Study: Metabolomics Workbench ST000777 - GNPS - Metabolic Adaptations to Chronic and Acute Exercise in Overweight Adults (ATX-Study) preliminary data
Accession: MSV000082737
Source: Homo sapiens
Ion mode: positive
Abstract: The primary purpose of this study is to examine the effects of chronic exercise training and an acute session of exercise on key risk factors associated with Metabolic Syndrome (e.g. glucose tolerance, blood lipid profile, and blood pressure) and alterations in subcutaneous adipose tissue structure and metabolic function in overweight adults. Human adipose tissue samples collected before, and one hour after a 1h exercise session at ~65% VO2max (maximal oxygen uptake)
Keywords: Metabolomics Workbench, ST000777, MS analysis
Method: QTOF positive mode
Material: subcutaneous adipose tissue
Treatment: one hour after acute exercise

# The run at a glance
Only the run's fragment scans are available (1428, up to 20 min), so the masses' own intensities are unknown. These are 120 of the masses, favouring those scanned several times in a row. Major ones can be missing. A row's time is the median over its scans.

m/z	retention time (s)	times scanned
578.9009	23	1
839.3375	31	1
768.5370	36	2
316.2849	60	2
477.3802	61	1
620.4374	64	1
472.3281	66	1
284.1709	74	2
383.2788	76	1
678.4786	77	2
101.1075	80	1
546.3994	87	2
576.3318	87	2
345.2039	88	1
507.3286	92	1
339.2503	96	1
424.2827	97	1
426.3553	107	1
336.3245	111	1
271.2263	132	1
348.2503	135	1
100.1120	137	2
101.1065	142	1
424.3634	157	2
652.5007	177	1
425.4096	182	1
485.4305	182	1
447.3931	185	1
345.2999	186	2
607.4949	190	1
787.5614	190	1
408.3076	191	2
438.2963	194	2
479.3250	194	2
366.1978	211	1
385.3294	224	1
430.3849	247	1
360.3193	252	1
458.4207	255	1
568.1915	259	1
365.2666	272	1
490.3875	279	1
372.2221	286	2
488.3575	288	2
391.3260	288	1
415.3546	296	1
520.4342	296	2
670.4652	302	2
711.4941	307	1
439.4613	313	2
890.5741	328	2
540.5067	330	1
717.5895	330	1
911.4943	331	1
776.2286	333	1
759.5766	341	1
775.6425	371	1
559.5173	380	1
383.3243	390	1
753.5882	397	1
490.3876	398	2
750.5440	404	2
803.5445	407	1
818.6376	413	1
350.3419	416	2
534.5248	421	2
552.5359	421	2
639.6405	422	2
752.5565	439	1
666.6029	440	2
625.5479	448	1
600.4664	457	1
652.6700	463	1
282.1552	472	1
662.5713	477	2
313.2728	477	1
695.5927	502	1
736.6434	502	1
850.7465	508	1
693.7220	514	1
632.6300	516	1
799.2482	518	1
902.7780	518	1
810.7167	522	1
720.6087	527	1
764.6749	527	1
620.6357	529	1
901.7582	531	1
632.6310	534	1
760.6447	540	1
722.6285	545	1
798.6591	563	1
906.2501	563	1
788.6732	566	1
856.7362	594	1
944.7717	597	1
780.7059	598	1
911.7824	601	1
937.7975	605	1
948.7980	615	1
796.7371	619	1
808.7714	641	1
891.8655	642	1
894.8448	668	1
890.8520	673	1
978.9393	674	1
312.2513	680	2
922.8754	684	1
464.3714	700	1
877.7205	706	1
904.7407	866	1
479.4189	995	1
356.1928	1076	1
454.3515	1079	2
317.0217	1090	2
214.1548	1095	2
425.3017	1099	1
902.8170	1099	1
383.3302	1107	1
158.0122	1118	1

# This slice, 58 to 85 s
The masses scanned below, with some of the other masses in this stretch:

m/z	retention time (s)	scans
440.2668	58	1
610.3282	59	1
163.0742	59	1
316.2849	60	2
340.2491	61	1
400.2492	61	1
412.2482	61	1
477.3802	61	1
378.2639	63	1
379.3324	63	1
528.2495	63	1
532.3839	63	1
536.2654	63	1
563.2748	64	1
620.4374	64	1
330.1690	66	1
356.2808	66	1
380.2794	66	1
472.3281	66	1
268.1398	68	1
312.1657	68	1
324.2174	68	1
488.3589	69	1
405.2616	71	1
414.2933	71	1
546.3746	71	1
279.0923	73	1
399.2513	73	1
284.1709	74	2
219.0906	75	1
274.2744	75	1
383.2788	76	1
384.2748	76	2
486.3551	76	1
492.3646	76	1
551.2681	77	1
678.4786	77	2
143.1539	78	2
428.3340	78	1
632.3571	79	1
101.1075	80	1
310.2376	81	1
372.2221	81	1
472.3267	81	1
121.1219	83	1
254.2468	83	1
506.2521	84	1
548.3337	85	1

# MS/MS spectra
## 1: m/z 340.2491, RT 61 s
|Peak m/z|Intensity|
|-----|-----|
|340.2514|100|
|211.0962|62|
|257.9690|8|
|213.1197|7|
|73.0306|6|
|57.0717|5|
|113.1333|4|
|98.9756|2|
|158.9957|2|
Tentative formulas, best first: C19H34NO4+ 0.19. Low-mass fragments fit 113.1333 C8H17+.

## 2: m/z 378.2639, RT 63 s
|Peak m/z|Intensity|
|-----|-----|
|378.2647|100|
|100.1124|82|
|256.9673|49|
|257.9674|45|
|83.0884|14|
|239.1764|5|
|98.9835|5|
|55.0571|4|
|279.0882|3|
C22H36NO4+; most likely C22H35NO4 as [M+H]+. No structure assigned.

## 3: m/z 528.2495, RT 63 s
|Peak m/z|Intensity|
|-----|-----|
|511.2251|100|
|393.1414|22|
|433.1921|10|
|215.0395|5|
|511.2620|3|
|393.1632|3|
Tentative formulas, best first: C26H39N3NaO5S+ 0.14. Losses from the precursor: NH3 to 511.2251.

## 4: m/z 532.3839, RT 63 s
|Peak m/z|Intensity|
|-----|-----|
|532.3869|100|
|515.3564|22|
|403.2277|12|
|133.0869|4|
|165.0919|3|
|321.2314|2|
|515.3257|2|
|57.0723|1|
Tentatively CC(C)(C)CC(C)(C)c1ccc(OCCOCCOCCOCCOCCOCCOCCO)cc1 (C28H50O8, [M+NH4]+). Confidence 0.69. Likely class: Benzene and substituted derivatives.
Structure candidates for C28H50O8 [M+NH4]+, most likely first:
  CC(C)(C)CC(C)(C)c1ccc(OCCOCCOCCOCCOCCOCCOCCO)cc1: 69%
  CCCCCC(C)(C)c1ccc(OCCOCCOCCOCCOCCOCCOCCO)cc1: 3%
  not listed: 28%
Peaks:
  m/z 165.0919 C10H13O2+
  m/z 515.3564 C28H51O8+ (NH3 lost)
  m/z 532.3869 precursor

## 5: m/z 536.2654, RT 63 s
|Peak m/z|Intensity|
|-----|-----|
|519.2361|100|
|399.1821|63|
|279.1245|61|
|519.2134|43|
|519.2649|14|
Tentative formulas, best first: C31H38NO7+ 0.13.

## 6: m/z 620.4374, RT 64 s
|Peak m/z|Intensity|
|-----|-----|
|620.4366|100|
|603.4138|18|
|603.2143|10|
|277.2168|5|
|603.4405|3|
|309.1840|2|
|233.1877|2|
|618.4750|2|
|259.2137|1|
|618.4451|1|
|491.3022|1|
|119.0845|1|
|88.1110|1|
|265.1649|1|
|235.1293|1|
Tentatively Igepal CA, CC(C)(C)CC(C)(C)c1ccc(OCCOCCOCCOCCOCCOCCOCCOCCOCCO)cc1 (C32H58O10, [M+NH4]+). A better scan would help confirm this. Confidence 0.59.
Structure candidates for C32H58O10 [M+NH4]+, most likely first:
  Igepal CA, CC(C)(C)CC(C)(C)c1ccc(OCCOCCOCCOCCOCCOCCOCCOCCOCCO)cc1: 59%
  CCCCCCCCc1ccc(OCCOCCOCCOCCOCCOCCOCCOCCOCCO)cc1: 5%
  not listed: 36%
Peaks:
  m/z 277.2168 C18H29O2+
  m/z 309.1840 C21H25O2+
  m/z 603.4138 C32H59O10+ (NH3 lost)
  m/z 620.4366 precursor

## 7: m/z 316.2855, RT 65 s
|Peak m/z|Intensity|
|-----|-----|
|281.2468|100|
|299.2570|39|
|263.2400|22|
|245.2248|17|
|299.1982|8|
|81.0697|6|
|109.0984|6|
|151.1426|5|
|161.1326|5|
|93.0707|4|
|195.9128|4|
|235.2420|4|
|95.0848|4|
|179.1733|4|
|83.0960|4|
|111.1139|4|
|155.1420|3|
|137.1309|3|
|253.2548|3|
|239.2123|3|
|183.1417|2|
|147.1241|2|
C18H38NO3+; most likely C18H34O3 as [M+NH4]+. No structure assigned. A better scan would help confirm this. Confidence 0.77.
Structure candidates for C18H34O3 [M+NH4]+, most likely first:
  10-Oxooctadecanoic acid, CCCCCCCCC(=O)CCCCCCCCC(=O)O: 14%
  FA 18:1+1O, CCCCCCCCC1OC1CCCCCCCC(=O)O: 9%
  9-Oxooctadecanoic acid, CCCCCCCCCC(=O)CCCCCCCC(=O)O: 7%
  8-oxo-octadecanoic acid, CCCCCCCCCCC(=O)CCCCCCC(=O)O: 3%
  12-Oxooctadecanoic acid, CCCCCCC(=O)CCCCCCCCCCC(=O)O: 3%
  not listed: 64%
Peaks:
  m/z 81.0697 C6H9+
  m/z 93.0707 C7H9+
  m/z 95.0848 C7H11+
  m/z 161.1326 C12H17+
  m/z 235.2420 C17H31+
  m/z 281.2468 C18H33O2+ (H2O + NH3 lost)
  m/z 299.2570 C18H35O3+ (NH3 lost)

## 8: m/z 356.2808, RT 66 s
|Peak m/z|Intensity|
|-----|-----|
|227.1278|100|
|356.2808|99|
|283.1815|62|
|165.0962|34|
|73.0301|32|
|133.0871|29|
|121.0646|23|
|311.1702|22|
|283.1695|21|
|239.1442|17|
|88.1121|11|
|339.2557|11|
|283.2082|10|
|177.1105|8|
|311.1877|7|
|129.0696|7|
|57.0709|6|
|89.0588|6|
Tentatively CC(C)(C)CC(C)(C)c1ccc(OCCOCCOCCO)cc1 or a related isomer (C20H34O4, [M+NH4]+).

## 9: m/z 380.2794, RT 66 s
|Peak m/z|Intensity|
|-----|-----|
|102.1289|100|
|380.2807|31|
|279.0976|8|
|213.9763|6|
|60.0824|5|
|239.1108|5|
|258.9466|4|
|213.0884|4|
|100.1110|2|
Ion formula probably C22H38NO4+. A better scan would help confirm this.

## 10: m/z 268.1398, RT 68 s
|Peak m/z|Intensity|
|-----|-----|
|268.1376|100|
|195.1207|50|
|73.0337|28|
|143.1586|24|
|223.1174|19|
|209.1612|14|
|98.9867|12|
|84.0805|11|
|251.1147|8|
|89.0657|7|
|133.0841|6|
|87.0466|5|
Losses from the precursor: NH3 to 251.1147. Low-mass fragments fit 84.0805 C5H10N+.

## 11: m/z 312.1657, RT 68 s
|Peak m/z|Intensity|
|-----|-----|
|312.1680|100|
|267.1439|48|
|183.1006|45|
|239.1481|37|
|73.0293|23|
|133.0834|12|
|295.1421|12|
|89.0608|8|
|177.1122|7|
Tentative formulas, best first: C12H26NO8+ 0.60. Top candidate: [M+NH4]+ of C12H22O8. Assuming C12H26NO8+: fragment formulas: 267.1439 C11H23O7+, 239.1481 C10H23O6+, 183.1006 C10H15O3+, 177.1122 C8H17O4+, 89.0608 C4H9O2+, 73.0293 C3H5O2+.

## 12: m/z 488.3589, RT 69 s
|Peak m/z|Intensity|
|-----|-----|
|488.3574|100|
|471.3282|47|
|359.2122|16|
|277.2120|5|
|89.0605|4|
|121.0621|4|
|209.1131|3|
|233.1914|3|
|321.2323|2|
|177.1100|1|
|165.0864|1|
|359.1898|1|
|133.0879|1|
Composition C26H50NO7+; not identified further. A better scan would help confirm this.

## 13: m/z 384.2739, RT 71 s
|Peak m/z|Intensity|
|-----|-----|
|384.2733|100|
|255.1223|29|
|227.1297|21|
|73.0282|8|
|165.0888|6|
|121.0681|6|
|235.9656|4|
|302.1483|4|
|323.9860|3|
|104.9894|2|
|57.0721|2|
Ion formula probably C21H38NO5+. A better scan would help confirm this.

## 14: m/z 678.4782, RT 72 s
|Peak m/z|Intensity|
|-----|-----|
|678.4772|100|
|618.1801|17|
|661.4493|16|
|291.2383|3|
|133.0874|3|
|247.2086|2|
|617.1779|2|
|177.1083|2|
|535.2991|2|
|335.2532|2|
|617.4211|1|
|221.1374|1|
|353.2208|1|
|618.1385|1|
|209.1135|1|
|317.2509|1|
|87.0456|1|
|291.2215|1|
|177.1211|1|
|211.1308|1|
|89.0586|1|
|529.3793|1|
Ion formula probably C35H68NO11+. A better scan would help confirm this.

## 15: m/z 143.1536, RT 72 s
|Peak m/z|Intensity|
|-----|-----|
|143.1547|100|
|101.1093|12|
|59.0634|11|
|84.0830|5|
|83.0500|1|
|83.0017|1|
Ion formula probably C8H19N2+. This spectrum alone may not be enough to confirm it.

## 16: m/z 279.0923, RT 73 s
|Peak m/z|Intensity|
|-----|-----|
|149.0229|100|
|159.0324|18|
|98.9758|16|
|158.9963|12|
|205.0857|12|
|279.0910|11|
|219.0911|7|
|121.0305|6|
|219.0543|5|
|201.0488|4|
Ion formula probably C18H16OP+. This spectrum alone may not be enough to confirm it. Much of the strong signal is not assigned to this ion.

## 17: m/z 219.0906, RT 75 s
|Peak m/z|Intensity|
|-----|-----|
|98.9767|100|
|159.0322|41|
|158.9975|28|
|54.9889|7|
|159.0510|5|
Reads as metal adduct ion. Confidence 0.71.

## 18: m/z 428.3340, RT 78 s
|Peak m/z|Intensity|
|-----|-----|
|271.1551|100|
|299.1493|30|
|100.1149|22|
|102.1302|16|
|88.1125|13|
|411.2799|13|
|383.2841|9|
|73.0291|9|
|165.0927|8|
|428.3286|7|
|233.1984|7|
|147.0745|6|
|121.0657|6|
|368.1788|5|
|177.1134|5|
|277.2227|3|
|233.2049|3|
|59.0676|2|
Tentative formulas, best first: C24H46NO5+ 0.23. Low-mass fragments fit 121.0657 C8H9O+, 88.1125 C5H14N+, 73.0291 C3H5O2+.

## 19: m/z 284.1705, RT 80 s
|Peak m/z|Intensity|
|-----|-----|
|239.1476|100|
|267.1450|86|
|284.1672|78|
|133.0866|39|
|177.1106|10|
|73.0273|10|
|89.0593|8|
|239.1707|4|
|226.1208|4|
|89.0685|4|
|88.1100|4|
Losses from the precursor: NH3 to 267.1450. Low-mass fragments fit 133.0866 C6H13O3+, 89.0593 C4H9O2+.

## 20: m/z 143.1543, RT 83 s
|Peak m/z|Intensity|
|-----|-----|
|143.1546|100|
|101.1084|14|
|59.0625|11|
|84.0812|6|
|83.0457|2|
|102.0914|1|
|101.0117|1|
C8H19N2+; most likely C8H18N2 as [M+H]+. No structure assigned. Confidence 0.87. Likely class: Organonitrogen compounds.
Structure candidates for C8H18N2 [M+H]+, most likely first:
  N,N'-di(propan-2-yl)ethene-1,2-diamine, CC(C)NC=CNC(C)C: 6%
  N,N'-di(propan-2-yl)ethanimidamide, CC(=NC(C)C)NC(C)C: 6%
  not listed: 88%
Peaks:
  m/z 84.0812 C5H10N+ (C3H9N lost)
  m/z 101.1084 C5H13N2+ (C3H6 lost)
  m/z 143.1546 precursor

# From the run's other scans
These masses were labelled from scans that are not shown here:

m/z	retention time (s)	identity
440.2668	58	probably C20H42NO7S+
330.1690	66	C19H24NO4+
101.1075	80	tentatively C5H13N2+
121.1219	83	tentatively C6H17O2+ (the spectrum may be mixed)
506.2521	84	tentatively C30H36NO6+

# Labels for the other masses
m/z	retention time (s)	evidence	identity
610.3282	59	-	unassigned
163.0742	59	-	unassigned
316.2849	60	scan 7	probably C18H34O3 [M+NH4]+
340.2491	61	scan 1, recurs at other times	unassigned (perhaps background, or a peak's tail)
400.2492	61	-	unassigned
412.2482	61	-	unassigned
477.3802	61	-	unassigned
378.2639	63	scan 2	probably C22H35NO4 [M+H]+
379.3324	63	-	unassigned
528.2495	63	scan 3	unassigned
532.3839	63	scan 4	tentatively CC(C)(C)CC(C)(C)c1ccc(OCCOCCOCCOCCOCCOCCOCCO)cc1, C28H50O8 [M+NH4]+, usually a lab contaminant
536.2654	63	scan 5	unassigned
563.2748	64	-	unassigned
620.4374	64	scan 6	tentatively Igepal CA, C32H58O10 [M+NH4]+, usually a lab contaminant
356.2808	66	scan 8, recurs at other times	tentatively CC(C)(C)CC(C)(C)c1ccc(OCCOCCOCCO)cc1 or an isomer, C20H34O4 [M+NH4]+, usually a lab contaminant (perhaps background, or a peak's tail)
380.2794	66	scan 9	tentatively C22H38NO4+
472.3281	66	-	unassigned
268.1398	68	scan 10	unassigned
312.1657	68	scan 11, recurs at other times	unassigned (perhaps background, or a peak's tail)
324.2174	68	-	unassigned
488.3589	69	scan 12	probably C26H50NO7+
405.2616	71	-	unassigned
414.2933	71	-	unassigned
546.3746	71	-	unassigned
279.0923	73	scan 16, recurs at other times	tentatively C18H16OP+ (the spectrum may be mixed) (perhaps background, or a peak's tail)
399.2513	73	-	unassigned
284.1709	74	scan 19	unassigned
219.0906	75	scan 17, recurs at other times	probably a metal adduct ion (perhaps background, or a peak's tail)
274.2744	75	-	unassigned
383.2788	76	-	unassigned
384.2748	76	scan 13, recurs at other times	tentatively C21H38NO5+ (perhaps background, or a peak's tail)
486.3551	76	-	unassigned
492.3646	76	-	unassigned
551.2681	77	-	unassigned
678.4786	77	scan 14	tentatively C35H68NO11+
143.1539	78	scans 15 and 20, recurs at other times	probably C8H18N2 [M+H]+ (perhaps background, or a peak's tail)
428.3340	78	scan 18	unassigned
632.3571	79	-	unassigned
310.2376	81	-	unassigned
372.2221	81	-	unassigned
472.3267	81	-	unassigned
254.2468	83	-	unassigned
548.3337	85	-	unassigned